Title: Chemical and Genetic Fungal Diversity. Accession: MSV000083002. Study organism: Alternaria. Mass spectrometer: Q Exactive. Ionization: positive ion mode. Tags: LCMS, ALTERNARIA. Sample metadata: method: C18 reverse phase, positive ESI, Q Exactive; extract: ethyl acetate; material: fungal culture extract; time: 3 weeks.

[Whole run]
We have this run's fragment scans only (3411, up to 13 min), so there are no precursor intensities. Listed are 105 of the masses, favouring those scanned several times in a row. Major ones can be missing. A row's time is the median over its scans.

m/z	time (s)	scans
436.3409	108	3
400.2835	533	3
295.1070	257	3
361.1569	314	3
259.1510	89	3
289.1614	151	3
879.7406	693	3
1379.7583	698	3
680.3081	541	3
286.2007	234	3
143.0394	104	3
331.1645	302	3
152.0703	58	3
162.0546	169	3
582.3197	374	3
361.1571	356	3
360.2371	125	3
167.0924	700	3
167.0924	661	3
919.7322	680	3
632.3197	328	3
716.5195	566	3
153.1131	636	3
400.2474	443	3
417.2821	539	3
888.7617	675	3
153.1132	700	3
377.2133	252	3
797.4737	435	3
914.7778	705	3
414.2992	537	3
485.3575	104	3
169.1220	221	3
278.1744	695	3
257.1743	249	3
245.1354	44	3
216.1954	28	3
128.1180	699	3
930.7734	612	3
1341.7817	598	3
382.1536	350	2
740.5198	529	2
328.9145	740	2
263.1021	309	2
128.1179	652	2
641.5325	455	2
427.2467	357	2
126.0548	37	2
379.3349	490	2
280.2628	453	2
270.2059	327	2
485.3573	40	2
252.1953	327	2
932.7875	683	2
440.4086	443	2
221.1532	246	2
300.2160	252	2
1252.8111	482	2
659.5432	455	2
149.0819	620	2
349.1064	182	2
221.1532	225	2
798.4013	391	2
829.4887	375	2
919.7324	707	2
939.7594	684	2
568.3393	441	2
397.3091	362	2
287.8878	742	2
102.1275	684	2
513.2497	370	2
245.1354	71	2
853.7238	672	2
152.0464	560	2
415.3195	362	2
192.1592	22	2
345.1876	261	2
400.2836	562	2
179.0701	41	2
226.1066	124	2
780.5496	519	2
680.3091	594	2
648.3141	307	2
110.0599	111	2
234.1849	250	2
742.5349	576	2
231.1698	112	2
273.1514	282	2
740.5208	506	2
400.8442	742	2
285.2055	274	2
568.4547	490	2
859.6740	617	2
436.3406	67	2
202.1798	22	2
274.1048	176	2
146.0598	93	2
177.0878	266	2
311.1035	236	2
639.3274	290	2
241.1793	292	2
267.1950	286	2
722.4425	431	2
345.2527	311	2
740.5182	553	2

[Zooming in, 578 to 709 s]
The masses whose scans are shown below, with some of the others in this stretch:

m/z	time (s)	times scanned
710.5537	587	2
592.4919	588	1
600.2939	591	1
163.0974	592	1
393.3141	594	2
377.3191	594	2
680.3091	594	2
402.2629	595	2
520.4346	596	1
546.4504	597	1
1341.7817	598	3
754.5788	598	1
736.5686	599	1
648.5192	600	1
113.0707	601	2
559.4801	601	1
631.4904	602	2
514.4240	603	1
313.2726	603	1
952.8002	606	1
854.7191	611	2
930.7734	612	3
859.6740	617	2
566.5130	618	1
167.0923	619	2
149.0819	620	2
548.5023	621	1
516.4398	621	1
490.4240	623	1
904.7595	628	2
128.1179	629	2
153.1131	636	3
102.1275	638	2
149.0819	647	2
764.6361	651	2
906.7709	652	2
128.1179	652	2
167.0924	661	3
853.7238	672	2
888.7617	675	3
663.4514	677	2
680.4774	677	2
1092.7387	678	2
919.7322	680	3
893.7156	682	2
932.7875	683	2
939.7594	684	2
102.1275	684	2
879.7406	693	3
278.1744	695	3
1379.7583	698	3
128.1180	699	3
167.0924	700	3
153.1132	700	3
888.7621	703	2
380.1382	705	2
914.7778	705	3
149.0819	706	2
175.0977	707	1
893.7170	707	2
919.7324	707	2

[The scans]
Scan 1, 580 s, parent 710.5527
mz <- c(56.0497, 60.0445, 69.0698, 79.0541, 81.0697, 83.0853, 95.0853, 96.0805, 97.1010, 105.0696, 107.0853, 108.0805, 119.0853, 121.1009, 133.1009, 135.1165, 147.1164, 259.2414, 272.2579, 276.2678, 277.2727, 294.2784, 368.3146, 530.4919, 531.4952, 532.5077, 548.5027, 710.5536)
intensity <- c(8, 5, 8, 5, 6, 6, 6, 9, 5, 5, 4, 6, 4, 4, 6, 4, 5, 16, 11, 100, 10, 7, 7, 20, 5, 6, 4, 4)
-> The ion is C41H76NO8+. Estimated probability 0.93.
Peak assignments: 56.0497: C3H6N+; 60.0445: C2H6NO+; 69.0698: C5H9+; 79.0541: C6H7+; 81.0697: C6H9+; 83.0853: C6H11+; 95.0853: C7H11+; 96.0805: C6H10N+; 97.1010: C7H13+; 105.0696: C8H9+; 107.0853: C8H11+; 108.0805: C7H10N+; 119.0853: C9H11+; 121.1009: C9H13+; 133.1009: C10H13+; 135.1165: C10H15+; 147.1164: C11H15+; 259.2414: C19H31+; 272.2579: C16H34NO2+; 276.2678: C19H34N+; 294.2784: C19H36NO+; 368.3146: C22H42NO3+; 530.4919: C35H64NO2+ loss of C6H12O6; 532.5077: C35H66NO2+ loss of C6H10O6; 548.5027: C35H66NO3+ loss of C6H10O5; 710.5536: precursor

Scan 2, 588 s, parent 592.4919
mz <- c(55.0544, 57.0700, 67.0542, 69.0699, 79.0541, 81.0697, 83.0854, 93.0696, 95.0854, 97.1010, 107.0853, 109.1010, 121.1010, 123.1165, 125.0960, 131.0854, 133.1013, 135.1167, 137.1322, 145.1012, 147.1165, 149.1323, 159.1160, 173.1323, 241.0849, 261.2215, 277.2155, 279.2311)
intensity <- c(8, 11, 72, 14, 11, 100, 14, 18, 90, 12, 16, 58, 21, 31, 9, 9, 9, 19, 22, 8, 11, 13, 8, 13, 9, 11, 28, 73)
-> The ion is C36H66NO5+. Estimated probability 0.96.
Peak assignments: 55.0544: C4H7+; 57.0700: C4H9+; 67.0542: C5H7+; 69.0699: C5H9+; 79.0541: C6H7+; 81.0697: C6H9+; 83.0854: C6H11+; 93.0696: C7H9+; 95.0854: C7H11+; 97.1010: C7H13+; 107.0853: C8H11+; 109.1010: C8H13+; 121.1010: C9H13+; 123.1165: C9H15+; 125.0960: C8H13O+; 131.0854: C10H11+; 133.1013: C10H13+; 135.1167: C10H15+; 137.1322: C10H17+; 145.1012: C11H13+; 147.1165: C11H15+; 149.1323: C11H17+; 159.1160: C12H15+; 173.1323: C13H17+; 261.2215: C18H29O+; 277.2155: C18H29O2+; 279.2311: C18H31O2+

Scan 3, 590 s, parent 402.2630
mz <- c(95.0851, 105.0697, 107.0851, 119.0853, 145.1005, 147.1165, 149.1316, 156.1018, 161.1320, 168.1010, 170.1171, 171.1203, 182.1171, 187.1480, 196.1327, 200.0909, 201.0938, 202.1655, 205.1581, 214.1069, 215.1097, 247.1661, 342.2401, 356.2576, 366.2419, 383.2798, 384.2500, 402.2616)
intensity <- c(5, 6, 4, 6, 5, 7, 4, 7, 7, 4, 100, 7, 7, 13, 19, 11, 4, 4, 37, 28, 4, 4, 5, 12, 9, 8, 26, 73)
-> Ion C24H36NO4+, likely [M+H]+ of C24H35NO4; structure open. Estimated probability 0.95.
Peak assignments: 95.0851: C7H11+; 105.0697: C8H9+; 107.0851: C8H11+; 119.0853: C9H11+; 145.1005: C11H13+; 147.1165: C11H15+; 156.1018: C8H14NO2+; 161.1320: C12H17+; 168.1010: C9H14NO2+; 170.1171: C9H16NO2+; 182.1171: C10H16NO2+; 187.1480: C14H19+; 196.1327: C11H18NO2+; 200.0909: C9H14NO4+; 205.1581: C14H21O+ loss of C10H15NO3; 214.1069: C10H16NO4+ loss of C14H20; 356.2576: C23H34NO2+ loss of CH2O2; 366.2419: C24H32NO2+ loss of 2 H2O; 402.2616: precursor

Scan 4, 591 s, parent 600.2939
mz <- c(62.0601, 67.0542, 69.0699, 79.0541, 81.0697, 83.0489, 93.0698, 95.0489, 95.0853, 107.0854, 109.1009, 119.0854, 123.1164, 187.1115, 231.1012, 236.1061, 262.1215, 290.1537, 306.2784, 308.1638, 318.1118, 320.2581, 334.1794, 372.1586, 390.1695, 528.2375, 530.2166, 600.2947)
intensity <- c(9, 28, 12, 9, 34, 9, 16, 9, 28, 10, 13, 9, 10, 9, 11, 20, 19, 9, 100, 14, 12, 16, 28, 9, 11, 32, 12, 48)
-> Candidate ion formulas, none certain: C36H42NO7+, score 0.87. The first would be C36H41NO7 as [M+H]+. Assuming C36H42NO7+: fragment formulas: 530.2166 C31H32NO7+, 528.2375 C32H34NO6+, 390.1695 C24H24NO4+, 372.1586 C24H22NO3+, 334.1794 C22H24NO2+, 320.2581 C20H34NO2+, 318.1118 C20H16NO3+, 308.1638 C20H22NO2+, 290.1537 C20H20NO+, 262.1215 C18H16NO+, 236.1061 C16H14NO+, 231.1012 C14H15O3+, 187.1115 C13H15O+, 123.1164 C9H15+, 119.0854 C9H11+, 109.1009 C8H13+, 107.0854 C8H11+, 95.0853 C7H11+, 95.0489 C6H7O+, 93.0698 C7H9+, 83.0489 C5H7O+, 81.0697 C6H9+, 79.0541 C6H7+, 69.0699 C5H9+, 67.0542 C5H7+, 62.0601 C2H8NO+.

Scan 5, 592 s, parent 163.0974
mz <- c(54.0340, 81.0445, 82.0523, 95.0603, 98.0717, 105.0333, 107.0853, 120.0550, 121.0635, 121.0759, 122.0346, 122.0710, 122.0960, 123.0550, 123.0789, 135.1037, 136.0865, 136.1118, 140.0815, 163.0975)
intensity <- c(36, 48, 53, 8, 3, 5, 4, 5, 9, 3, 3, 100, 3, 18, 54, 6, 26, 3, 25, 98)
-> The ion is C8H11N4+. Estimated probability 1.00.
Peak assignments: 54.0340: C3H4N+ loss of C5H7N3; 81.0445: C4H5N2+ loss of C4H6N2; 95.0603: C5H7N2+ loss of C3H4N2; 120.0550: C6H6N3+ loss of C2H5N; 122.0710: C6H8N3+ loss of C2H3N; 123.0789: C6H9N3+•; 136.0865: C7H10N3+ loss of HCN; 163.0975: precursor

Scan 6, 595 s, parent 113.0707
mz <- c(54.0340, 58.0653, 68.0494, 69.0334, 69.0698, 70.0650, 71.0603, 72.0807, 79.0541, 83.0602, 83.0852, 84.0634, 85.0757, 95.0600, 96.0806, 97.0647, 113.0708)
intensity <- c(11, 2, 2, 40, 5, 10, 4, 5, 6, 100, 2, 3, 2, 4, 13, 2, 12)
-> The ion is C5H9N2O+. Estimated probability 1.00.
Peak assignments: 54.0340: C3H4N+ loss of C2H5NO; 69.0334: C4H5O+ loss of CH4N2; 70.0650: C4H8N+ loss of HNCO; 83.0602: C4H7N2+ loss of CH2O; 95.0600: C5H7N2+ loss of H2O; 113.0708: precursor
Chance of each structure for C5H8N2O [M+H]+: 2H-pyrimidin-1-ylmethanol, OCN1C=CC=NC1: 11%; not listed: 89%

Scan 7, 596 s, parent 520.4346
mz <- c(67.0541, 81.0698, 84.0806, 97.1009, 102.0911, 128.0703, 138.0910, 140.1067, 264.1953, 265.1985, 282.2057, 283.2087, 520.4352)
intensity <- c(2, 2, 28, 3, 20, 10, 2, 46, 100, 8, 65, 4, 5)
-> Level 4: C32H58NO4+.
Peak assignments: 264.1953: C16H26NO2+; 282.2057: C16H28NO3+; 520.4352: precursor

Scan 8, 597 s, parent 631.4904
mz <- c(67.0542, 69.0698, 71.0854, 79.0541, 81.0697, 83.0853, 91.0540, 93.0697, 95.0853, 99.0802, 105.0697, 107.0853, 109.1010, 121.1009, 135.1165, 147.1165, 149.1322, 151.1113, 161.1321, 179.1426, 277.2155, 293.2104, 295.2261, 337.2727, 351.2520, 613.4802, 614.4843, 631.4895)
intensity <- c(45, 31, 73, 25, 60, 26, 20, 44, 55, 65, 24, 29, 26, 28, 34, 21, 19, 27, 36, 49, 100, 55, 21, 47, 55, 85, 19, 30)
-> The ion is C39H67O6+. Estimated probability 0.97.
Peak assignments: 67.0542: C5H7+; 69.0698: C5H9+; 71.0854: C5H11+; 79.0541: C6H7+; 81.0697: C6H9+; 83.0853: C6H11+; 91.0540: C7H7+; 93.0697: C7H9+; 95.0853: C7H11+; 99.0802: C6H11O+; 105.0697: C8H9+; 107.0853: C8H11+; 109.1010: C8H13+; 121.1009: C9H13+; 135.1165: C10H15+; 147.1165: C11H15+; 149.1322: C11H17+; 151.1113: C10H15O+; 161.1321: C12H17+; 179.1426: C12H19O+; 277.2155: C18H29O2+; 293.2104: C18H29O3+; 295.2261: C18H31O3+; 337.2727: C21H37O3+; 351.2520: C21H35O4+; 613.4802: C39H65O5+ loss of H2O; 631.4895: precursor

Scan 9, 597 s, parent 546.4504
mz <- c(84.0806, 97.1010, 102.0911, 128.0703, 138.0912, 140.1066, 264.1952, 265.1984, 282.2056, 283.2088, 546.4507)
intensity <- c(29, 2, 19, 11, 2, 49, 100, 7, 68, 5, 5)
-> The ion is C34H60NO4+. Estimated probability 0.95.
Peak assignments: 84.0806: C5H10N+; 102.0911: C5H12NO+; 128.0703: C6H10NO2+; 140.1066: C8H14NO+; 264.1952: C16H26NO2+; 282.2056: C16H28NO3+; 546.4507: precursor

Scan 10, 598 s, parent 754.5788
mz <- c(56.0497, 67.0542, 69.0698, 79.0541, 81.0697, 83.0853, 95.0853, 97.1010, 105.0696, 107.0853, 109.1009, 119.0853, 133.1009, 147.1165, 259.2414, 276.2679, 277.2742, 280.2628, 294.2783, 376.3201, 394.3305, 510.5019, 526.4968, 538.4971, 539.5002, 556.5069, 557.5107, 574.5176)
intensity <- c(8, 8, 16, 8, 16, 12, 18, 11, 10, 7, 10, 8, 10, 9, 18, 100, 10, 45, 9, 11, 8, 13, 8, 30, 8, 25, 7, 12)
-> Ion C43H80NO9+, likely [M+H]+ of C43H79NO9; structure open. Estimated probability 0.91.
Peak assignments: 56.0497: C3H6N+; 67.0542: C5H7+; 69.0698: C5H9+; 79.0541: C6H7+; 81.0697: C6H9+; 83.0853: C6H11+; 95.0853: C7H11+; 97.1010: C7H13+; 105.0696: C8H9+; 107.0853: C8H11+; 109.1009: C8H13+; 119.0853: C9H11+; 133.1009: C10H13+; 147.1165: C11H15+; 259.2414: C19H31+; 276.2679: C19H34N+; 280.2628: C18H34NO+; 294.2783: C19H36NO+; 376.3201: C24H42NO2+; 394.3305: C24H44NO3+; 510.5019: C36H64N+; 526.4968: C36H64NO+; 556.5069: C37H66NO2+ loss of C6H14O7; 574.5176: C37H68NO3+ loss of C6H12O6

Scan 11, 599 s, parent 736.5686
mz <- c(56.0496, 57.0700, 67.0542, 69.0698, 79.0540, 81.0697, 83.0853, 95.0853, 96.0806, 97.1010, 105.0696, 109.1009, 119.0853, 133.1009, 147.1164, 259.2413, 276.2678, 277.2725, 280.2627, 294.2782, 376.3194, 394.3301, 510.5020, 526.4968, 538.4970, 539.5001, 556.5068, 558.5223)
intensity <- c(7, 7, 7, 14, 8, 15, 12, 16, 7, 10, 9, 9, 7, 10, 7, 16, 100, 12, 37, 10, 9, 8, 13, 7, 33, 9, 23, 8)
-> Appears at about the same time as scan 10, and together they fit one molecule, C43H79NO9, as [M+H]+ there and [M+H-H2O]+ here. That would make the ion C43H78NO8+.
Peak assignments: 56.0496: C3H6N+; 57.0700: C4H9+; 67.0542: C5H7+; 69.0698: C5H9+; 79.0540: C6H7+; 81.0697: C6H9+; 83.0853: C6H11+; 95.0853: C7H11+; 96.0806: C6H10N+; 97.1010: C7H13+; 105.0696: C8H9+; 109.1009: C8H13+; 119.0853: C9H11+; 133.1009: C10H13+; 147.1164: C11H15+; 259.2413: C19H31+; 276.2678: C19H34N+; 280.2627: C18H34NO+; 294.2782: C19H36NO+; 376.3194: C24H42NO2+; 394.3301: C24H44NO3+; 510.5020: C36H64N+; 526.4968: C36H64NO+; 538.4970: C37H64NO+ loss of C6H14O7; 556.5068: C37H66NO2+ loss of C6H12O6; 558.5223: C37H68NO2+ loss of C6H10O6

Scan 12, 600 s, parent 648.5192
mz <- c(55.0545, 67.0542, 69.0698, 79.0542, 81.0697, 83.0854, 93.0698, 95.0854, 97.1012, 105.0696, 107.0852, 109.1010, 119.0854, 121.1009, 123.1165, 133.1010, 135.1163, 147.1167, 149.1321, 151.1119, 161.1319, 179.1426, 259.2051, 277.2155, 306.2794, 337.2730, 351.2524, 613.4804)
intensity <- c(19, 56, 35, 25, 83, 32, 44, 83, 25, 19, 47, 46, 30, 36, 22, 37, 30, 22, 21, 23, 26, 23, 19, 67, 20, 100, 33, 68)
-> The ion is C39H70NO6+. Estimated probability 0.96.
Peak assignments: 55.0545: C4H7+; 67.0542: C5H7+; 69.0698: C5H9+; 79.0542: C6H7+; 81.0697: C6H9+; 83.0854: C6H11+; 93.0698: C7H9+; 95.0854: C7H11+; 97.1012: C7H13+; 105.0696: C8H9+; 107.0852: C8H11+; 109.1010: C8H13+; 119.0854: C9H11+; 121.1009: C9H13+; 123.1165: C9H15+; 133.1010: C10H13+; 135.1163: C10H15+; 147.1167: C11H15+; 149.1321: C11H17+; 151.1119: C10H15O+; 161.1319: C12H17+; 179.1426: C12H19O+; 259.2051: C18H27O+; 277.2155: C18H29O2+; 306.2794: C20H36NO+; 337.2730: C21H37O3+; 351.2524: C21H35O4+; 613.4804: C39H65O5+ loss of H2O + NH3

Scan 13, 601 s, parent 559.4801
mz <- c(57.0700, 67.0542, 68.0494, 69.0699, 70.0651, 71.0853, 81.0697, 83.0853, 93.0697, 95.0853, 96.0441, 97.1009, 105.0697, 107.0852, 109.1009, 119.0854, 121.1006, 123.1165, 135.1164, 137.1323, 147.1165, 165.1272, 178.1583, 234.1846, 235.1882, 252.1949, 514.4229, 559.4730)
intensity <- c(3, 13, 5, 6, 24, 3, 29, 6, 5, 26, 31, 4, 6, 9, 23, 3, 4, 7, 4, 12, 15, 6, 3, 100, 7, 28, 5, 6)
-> By mass alone: 165.1272 C11H17O+, 147.1165 C11H15+, 137.1323 C10H17+, 123.1165 C9H15+, 109.1009 C8H13+, 107.0852 C8H11+, 105.0697 C8H9+, 96.0441 C5H6NO+, 95.0853 C7H11+, 93.0697 C7H9+, 83.0853 C6H11+, 81.0697 C6H9+, 70.0651 C4H8N+, 69.0699 C5H9+, 68.0494 C4H6N+, 67.0542 C5H7+. Often a marker: 70.0651 (proline immonium); isomers are possible. Candidate ion formulas, none certain: C35H63N2O3+, score 0.24. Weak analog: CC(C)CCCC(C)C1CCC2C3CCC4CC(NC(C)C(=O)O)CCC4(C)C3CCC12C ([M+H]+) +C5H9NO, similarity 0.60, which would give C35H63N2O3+.

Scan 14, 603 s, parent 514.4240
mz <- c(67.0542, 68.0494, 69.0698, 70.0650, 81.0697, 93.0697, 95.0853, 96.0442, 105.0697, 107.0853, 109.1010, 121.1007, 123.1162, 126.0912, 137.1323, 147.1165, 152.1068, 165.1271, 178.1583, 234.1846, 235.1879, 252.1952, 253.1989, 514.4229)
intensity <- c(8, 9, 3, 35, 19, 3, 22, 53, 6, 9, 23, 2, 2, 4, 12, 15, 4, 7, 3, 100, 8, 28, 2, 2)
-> Best ion formula, uncertain: C33H56NO3+. Estimated probability 0.82.
Peak assignments: 67.0542: C5H7+; 68.0494: C4H6N+; 70.0650: C4H8N+; 81.0697: C6H9+; 95.0853: C7H11+; 96.0442: C5H6NO+; 105.0697: C8H9+; 107.0853: C8H11+; 109.1010: C8H13+; 137.1323: C10H17+; 147.1165: C11H15+; 165.1271: C11H17O+; 234.1846: C15H24NO+; 252.1952: C15H26NO2+; 514.4229: precursor

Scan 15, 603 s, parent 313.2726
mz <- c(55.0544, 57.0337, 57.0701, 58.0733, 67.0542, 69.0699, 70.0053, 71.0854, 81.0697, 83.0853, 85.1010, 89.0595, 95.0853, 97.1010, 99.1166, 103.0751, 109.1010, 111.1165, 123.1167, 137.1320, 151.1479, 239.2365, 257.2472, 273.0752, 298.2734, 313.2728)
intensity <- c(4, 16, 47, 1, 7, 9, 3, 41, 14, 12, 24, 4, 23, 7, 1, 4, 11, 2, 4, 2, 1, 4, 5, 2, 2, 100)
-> The ion is C19H37O3+. Estimated probability 1.00.
Peak assignments: 55.0544: C4H7+; 57.0337: C3H5O+; 57.0701: C4H9+; 67.0542: C5H7+; 69.0699: C5H9+; 71.0854: C5H11+; 81.0697: C6H9+; 83.0853: C6H11+; 85.1010: C6H13+; 95.0853: C7H11+; 97.1010: C7H13+; 103.0751: C5H11O2+; 109.1010: C8H13+; 123.1167: C9H15+ loss of C10H22O3; 137.1320: C10H17+ loss of C9H20O3; 239.2365: C16H31O+ loss of C3H6O2; 257.2472: C16H33O2+ loss of C3H4O; 313.2728: precursor

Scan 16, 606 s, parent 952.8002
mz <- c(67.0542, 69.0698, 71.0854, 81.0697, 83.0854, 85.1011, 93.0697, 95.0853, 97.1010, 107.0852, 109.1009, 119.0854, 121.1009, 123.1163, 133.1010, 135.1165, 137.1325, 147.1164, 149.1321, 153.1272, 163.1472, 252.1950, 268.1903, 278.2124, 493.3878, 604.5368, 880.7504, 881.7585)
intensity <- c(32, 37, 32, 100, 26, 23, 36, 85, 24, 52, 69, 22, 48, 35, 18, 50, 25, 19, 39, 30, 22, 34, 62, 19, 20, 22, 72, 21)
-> By mass alone: 153.1272 C10H17O+, 149.1321 C11H17+, 147.1164 C11H15+, 137.1325 C10H17+, 135.1165 C10H15+, 133.1010 C10H13+, 123.1163 C9H15+, 121.1009 C9H13+, 119.0854 C9H11+, 109.1009 C8H13+, 107.0852 C8H11+, 97.1010 C7H13+, 95.0853 C7H11+, 93.0697 C7H9+, 85.1011 C6H13+, 83.0854 C6H11+, 81.0697 C6H9+, 71.0854 C5H11+, 69.0698 C5H9+, 67.0542 C5H7+.

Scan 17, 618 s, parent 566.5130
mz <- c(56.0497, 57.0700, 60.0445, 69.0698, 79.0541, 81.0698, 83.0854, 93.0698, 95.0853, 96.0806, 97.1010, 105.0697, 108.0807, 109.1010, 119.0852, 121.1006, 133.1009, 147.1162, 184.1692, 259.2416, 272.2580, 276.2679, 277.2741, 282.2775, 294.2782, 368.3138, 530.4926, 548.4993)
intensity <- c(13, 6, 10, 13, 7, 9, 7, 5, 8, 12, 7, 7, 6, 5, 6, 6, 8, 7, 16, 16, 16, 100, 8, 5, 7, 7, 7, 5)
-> Likely the lipid Cer 35:2;O3 (C35H67NO4, [M+H]+). Estimated probability 0.78.
Peak assignments: 56.0497: C3H6N+; 57.0700: C4H9+; 60.0445: C2H6NO+; 69.0698: C5H9+; 79.0541: C6H7+; 81.0698: C6H9+; 83.0854: C6H11+; 93.0698: C7H9+; 95.0853: C7H11+; 96.0806: C6H10N+; 97.1010: C7H13+; 105.0697: C8H9+; 108.0807: C7H10N+; 109.1010: C8H13+; 119.0852: C9H11+; 121.1006: C9H13+; 133.1009: C10H13+; 147.1162: C11H15+; 184.1692: C11H22NO+; 259.2416: C19H31+; 272.2580: C16H34NO2+; 276.2679: C19H34N+; 294.2782: C19H36NO+; 530.4926: C35H64NO2+ loss of 2 H2O

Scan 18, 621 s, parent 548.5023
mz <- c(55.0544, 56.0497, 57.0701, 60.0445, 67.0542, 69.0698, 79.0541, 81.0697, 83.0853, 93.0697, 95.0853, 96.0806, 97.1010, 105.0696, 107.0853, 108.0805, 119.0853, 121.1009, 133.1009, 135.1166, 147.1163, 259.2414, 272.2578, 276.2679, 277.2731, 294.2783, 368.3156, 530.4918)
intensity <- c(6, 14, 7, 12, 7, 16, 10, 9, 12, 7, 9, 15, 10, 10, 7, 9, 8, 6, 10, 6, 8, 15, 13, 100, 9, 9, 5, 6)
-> Comes out with scan 17, and the two masses fit one molecule, C35H67NO4, as [M+H]+ there and [M+H-H2O]+ here. So this ion is probably C35H66NO3+.
Peak assignments: 55.0544: C4H7+; 56.0497: C3H6N+; 57.0701: C4H9+; 60.0445: C2H6NO+; 67.0542: C5H7+; 69.0698: C5H9+; 79.0541: C6H7+; 81.0697: C6H9+; 83.0853: C6H11+; 93.0697: C7H9+; 95.0853: C7H11+; 96.0806: C6H10N+; 97.1010: C7H13+; 105.0696: C8H9+; 107.0853: C8H11+; 108.0805: C7H10N+; 119.0853: C9H11+; 121.1009: C9H13+; 133.1009: C10H13+; 135.1166: C10H15+; 147.1163: C11H15+; 259.2414: C19H31+; 272.2578: C16H34NO2+; 276.2679: C19H34N+; 294.2783: C19H36NO+; 368.3156: C22H42NO3+ loss of C13H24; 530.4918: C35H64NO2+ loss of H2O

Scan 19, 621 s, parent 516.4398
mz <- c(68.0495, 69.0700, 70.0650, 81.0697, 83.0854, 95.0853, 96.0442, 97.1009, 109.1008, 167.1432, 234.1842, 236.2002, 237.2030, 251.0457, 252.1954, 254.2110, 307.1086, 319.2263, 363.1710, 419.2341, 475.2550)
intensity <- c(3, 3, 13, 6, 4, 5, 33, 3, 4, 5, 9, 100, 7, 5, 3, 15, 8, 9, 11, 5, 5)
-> Ion C33H58NO3+, likely [M+H]+ of C33H57NO3; structure open. Estimated probability 0.89.
Peak assignments: 70.0650: C4H8N+; 81.0697: C6H9+; 83.0854: C6H11+; 95.0853: C7H11+; 96.0442: C5H6NO+; 167.1432: C11H19O+; 234.1842: C15H24NO+; 236.2002: C15H26NO+; 254.2110: C15H28NO2+; 319.2263: C20H31O3+ loss of C13H27N

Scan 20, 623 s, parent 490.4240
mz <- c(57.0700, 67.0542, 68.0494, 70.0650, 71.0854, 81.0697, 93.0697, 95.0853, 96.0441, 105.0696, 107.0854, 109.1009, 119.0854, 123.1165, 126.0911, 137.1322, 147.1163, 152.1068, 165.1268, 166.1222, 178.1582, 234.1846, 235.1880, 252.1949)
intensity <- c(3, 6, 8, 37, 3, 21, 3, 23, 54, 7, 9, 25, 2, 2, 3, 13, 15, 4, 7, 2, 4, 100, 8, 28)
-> The ion is C31H56NO3+. Estimated probability 0.95.
Peak assignments: 67.0542: C5H7+; 68.0494: C4H6N+; 70.0650: C4H8N+; 81.0697: C6H9+; 95.0853: C7H11+; 96.0441: C5H6NO+; 105.0696: C8H9+; 107.0854: C8H11+; 109.1009: C8H13+; 137.1322: C10H17+; 147.1163: C11H15+; 152.1068: C9H14NO+; 165.1268: C11H17O+; 178.1582: C12H20N+; 234.1846: C15H24NO+; 252.1949: C15H26NO2+

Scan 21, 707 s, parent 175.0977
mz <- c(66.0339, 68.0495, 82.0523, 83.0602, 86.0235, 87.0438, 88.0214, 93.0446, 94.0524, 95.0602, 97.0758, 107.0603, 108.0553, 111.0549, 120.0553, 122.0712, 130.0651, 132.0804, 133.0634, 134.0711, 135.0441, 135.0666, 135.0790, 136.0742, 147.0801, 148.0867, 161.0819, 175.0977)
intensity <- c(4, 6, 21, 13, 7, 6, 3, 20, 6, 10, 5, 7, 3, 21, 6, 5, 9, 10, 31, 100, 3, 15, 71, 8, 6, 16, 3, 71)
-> The ion is C9H11N4+. Estimated probability 0.99.
Peak assignments: 68.0495: C4H6N+ loss of C5H5N3; 83.0602: C4H7N2+ loss of C5H4N2; 93.0446: C5H5N2+ loss of C4H6N2; 95.0602: C5H7N2+ loss of C4H4N2; 97.0758: C5H9N2+ loss of C4H2N2; 107.0603: C6H7N2+ loss of C3H4N2; 120.0553: C6H6N3+ loss of C3H5N; 122.0712: C6H8N3+ loss of C3H3N; 133.0634: C7H7N3+•; 134.0711: C7H8N3+ loss of C2H3N; 135.0666: C6H7N4+ loss of C3H4; 135.0790: C7H9N3+•; 148.0867: C8H10N3+ loss of HCN; 175.0977: precursor

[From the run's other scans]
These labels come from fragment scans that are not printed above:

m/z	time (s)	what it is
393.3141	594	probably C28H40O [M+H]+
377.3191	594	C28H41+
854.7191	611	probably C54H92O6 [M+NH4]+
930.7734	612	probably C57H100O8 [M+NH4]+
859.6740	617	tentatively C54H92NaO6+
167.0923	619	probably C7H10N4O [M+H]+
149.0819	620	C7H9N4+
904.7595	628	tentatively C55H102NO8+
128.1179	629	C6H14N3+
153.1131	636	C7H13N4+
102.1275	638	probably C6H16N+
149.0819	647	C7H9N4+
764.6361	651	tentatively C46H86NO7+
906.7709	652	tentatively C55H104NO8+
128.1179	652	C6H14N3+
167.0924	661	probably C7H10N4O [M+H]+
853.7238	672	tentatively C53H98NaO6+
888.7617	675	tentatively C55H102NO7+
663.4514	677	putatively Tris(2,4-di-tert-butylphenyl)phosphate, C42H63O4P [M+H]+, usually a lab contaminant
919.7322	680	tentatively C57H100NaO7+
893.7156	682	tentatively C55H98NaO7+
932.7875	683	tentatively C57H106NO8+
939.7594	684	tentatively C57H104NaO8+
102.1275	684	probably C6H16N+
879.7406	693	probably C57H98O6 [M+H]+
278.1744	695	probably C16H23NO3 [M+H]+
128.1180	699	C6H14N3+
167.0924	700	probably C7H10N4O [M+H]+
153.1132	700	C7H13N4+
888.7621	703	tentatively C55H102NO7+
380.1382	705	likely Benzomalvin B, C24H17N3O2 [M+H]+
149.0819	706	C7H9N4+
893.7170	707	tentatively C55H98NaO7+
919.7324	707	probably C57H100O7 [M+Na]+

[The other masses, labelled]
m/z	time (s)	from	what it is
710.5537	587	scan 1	C41H76NO8+
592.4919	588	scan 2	C36H66NO5+
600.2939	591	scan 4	no label
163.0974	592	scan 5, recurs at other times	C8H11N4+ (perhaps background, or a peak's tail)
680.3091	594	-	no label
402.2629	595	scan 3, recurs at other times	probably C24H35NO4 [M+H]+ (perhaps background, or a peak's tail)
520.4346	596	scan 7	C32H58NO4+
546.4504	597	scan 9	C34H60NO4+
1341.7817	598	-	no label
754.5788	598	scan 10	probably C43H79NO9 [M+H]+
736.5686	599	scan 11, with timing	probably [M+H-H2O]+ of the molecule that gives 754.5788 (C43H79NO9)
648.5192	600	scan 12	C39H70NO6+
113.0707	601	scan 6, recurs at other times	C5H9N2O+ (perhaps background, or a peak's tail)
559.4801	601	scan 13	no label
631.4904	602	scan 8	C39H67O6+
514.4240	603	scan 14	tentatively C33H56NO3+
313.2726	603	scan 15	C19H37O3+
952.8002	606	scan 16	no label
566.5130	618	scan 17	likely Cer 35:2;O3, C35H67NO4 [M+H]+
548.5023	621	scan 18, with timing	probably [M+H-H2O]+ of the molecule that gives 566.5130 (likely Cer 35:2;O3)
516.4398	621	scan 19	probably C33H57NO3 [M+H]+
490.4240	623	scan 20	C31H56NO3+
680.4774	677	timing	probably [M+NH4]+ of the molecule that gives 663.4514 (putatively Tris(2,4-di-tert-butylphenyl)phosphate), usually a lab contaminant
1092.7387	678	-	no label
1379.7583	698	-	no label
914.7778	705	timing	probably [M+NH4]+ of the molecule that gives 919.7324 (C57H100O7)
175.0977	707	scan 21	C9H11N4+

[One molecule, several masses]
- At 598 s, 2 masses probably come from one molecule, C43H79NO9: 754.5788 [M+H]+ and 736.5686 [M+H-H2O]+.
- At 618 s, 2 masses probably come from one molecule, likely Cer 35:2;O3 (C35H67NO4): 566.5130 [M+H]+ and 548.5023 [M+H-H2O]+.
- At 677 s, 2 masses probably come from one molecule, putatively Tris(2,4-di-tert-butylphenyl)phosphate (C42H63O4P), usually a lab contaminant: 663.4514 [M+H]+ and 680.4774 [M+NH4]+.
- At 707 s, 2 masses probably come from one molecule, C57H100O7: 919.7324 [M+Na]+ and 914.7778 [M+NH4]+.